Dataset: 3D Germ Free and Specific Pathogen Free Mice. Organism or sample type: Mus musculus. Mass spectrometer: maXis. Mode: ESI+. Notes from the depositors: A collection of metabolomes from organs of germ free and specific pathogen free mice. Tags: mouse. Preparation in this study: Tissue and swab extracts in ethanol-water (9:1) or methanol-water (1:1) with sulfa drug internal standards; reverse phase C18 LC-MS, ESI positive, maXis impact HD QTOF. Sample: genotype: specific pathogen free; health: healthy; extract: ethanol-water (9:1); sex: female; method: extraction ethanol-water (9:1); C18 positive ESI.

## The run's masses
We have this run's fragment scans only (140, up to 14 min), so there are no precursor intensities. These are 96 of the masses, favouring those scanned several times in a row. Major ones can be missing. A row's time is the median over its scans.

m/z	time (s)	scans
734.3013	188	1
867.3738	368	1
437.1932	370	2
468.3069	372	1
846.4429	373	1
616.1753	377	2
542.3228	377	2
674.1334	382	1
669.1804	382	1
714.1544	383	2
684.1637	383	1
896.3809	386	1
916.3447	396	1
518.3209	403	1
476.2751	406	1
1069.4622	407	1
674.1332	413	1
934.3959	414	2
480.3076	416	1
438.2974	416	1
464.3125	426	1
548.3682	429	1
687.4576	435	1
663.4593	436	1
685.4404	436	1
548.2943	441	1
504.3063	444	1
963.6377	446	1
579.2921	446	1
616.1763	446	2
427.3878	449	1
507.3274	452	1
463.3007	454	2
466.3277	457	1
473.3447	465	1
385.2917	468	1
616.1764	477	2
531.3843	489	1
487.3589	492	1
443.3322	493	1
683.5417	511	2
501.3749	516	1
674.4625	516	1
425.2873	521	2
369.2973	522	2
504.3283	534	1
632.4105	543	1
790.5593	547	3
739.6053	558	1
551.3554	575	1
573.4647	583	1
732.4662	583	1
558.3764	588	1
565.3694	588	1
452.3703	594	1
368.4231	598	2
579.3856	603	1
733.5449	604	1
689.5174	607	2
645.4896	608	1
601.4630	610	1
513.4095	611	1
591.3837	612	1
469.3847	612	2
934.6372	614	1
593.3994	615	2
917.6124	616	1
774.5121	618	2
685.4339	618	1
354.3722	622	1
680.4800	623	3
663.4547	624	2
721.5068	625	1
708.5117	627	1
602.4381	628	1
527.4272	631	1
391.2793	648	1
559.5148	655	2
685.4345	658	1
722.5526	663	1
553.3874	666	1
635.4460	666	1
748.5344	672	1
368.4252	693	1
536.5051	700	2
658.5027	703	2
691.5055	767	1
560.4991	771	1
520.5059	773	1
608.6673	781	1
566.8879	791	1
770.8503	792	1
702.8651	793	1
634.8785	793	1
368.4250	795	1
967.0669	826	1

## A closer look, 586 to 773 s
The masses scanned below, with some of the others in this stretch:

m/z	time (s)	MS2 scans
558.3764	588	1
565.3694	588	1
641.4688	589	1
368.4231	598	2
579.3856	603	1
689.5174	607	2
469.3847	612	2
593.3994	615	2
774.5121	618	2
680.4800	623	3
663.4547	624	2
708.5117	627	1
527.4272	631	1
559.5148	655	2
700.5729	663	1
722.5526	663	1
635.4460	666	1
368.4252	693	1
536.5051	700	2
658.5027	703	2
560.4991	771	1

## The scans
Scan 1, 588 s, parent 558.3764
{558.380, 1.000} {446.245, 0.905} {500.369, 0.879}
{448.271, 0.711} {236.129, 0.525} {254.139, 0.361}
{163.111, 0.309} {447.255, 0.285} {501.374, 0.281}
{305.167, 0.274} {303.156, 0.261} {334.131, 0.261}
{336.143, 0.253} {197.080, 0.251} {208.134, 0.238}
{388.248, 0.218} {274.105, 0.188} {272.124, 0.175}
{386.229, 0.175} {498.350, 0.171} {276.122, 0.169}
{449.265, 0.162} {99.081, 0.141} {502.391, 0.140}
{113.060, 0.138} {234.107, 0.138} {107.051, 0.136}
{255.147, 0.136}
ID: Fragments with one fitting formula: 113.060 C6H9O2+, 99.081 C6H11O+.

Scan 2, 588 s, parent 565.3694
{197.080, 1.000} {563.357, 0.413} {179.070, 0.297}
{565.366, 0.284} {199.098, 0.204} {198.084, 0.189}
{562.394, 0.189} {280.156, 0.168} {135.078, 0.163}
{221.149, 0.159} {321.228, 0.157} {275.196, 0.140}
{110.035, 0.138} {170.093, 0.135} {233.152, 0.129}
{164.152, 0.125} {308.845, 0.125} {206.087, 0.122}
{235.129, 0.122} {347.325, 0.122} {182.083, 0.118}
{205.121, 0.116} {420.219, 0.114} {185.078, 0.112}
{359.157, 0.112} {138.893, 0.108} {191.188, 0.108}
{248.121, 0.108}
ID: No confident match or formula.

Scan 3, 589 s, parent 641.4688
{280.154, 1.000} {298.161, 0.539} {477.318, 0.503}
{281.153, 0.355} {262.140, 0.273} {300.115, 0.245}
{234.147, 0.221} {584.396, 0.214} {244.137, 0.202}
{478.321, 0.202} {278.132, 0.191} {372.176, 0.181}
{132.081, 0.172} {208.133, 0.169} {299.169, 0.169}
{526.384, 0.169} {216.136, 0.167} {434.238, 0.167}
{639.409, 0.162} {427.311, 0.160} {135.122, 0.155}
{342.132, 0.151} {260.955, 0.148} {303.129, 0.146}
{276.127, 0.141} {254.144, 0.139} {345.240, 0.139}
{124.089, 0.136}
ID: Fragments with one fitting formula: 132.081 C9H10N+.

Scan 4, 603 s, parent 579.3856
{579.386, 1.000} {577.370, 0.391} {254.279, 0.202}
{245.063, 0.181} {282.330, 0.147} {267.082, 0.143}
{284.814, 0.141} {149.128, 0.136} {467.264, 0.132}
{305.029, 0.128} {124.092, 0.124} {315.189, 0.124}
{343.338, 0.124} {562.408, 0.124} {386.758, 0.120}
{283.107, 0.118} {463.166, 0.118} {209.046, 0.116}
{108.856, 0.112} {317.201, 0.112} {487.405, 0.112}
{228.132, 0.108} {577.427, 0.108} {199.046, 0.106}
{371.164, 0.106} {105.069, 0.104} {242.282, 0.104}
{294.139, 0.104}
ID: Fragments with one fitting formula: 149.128 C6H17N2O2+, 105.069 C8H9+.

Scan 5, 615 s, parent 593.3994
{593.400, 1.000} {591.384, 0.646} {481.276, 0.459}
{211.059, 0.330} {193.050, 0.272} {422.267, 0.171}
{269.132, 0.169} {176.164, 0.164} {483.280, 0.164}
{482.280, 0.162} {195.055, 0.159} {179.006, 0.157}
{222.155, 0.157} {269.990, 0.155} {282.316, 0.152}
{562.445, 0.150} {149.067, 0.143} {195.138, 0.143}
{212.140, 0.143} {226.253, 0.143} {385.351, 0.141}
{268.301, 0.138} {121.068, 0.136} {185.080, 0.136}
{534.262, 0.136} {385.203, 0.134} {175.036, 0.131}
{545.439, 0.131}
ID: Best ion formula, uncertain: C32H58NaO8+. This scan alone may not settle the call.

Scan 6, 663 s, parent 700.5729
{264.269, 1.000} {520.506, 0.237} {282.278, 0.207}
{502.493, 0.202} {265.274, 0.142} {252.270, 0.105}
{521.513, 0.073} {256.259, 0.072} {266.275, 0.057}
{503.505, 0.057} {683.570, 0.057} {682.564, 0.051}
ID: HexCer 18:1;O2/16:0, C40H77NO8, [M+H]+; hexosylceramide by its class-specific fragments.
Peak assignments:
- 682.564 C40H76NO7+ (H2O lost)
- 520.506 C34H66NO2+
- 282.278 C18H36NO+
- 264.269 C18H34N+
- 252.270 C17H34N+

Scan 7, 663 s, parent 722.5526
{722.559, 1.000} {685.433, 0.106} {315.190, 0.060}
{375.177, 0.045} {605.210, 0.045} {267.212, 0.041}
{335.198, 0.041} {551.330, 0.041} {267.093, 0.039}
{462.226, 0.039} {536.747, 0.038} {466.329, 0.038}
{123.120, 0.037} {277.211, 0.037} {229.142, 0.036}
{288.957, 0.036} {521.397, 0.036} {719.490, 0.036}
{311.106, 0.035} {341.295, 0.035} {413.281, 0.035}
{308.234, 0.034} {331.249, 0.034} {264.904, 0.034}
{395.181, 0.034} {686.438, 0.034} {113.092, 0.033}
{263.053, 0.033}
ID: Comes out with scan 6, and the two masses fit one molecule, C40H77NO8, as [M+H]+ there and [M+Na]+ here. The ion is then C40H77NNaO8+.

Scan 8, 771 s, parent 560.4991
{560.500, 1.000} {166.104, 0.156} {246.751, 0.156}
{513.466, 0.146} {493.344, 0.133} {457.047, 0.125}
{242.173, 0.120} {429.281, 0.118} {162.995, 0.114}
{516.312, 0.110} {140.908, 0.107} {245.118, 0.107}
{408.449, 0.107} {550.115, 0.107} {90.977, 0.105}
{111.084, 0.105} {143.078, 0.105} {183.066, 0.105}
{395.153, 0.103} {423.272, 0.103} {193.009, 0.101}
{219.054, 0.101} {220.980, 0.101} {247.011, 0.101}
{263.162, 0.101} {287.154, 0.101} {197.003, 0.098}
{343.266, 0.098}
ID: Composition C34H67NNaO3+; not identified further. Another ion of the same compound would help confirm this.

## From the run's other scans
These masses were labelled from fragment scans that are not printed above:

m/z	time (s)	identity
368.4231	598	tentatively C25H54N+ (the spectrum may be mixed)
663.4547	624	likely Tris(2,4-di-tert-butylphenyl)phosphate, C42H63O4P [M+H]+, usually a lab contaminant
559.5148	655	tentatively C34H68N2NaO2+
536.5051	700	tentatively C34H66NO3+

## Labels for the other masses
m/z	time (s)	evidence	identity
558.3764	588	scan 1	no label
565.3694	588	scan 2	no label
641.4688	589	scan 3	no label
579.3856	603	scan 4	no label
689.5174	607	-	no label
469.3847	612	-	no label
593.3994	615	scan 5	tentatively C32H58NaO8+
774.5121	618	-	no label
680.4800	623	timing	probably [M+NH4]+ of the molecule that gives 663.4547 (likely Tris(2,4-di-tert-butylphenyl)phosphate), usually a lab contaminant
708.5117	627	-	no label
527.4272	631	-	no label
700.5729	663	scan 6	HexCer 18:1;O2/16:0, C40H77NO8 [M+H]+
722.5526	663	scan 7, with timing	probably [M+Na]+ of the molecule that gives 700.5729 (HexCer 18:1;O2/16:0)
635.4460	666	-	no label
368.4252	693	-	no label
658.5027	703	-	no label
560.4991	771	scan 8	probably C34H67NNaO3+

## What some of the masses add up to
- At 624 s, 2 masses probably come from one molecule, likely Tris(2,4-di-tert-butylphenyl)phosphate (C42H63O4P), usually a lab contaminant: 663.4547 [M+H]+ and 680.4800 [M+NH4]+.
- At 663 s, 2 masses probably come from one molecule, HexCer 18:1;O2/16:0 (C40H77NO8): 700.5729 [M+H]+ and 722.5526 [M+Na]+.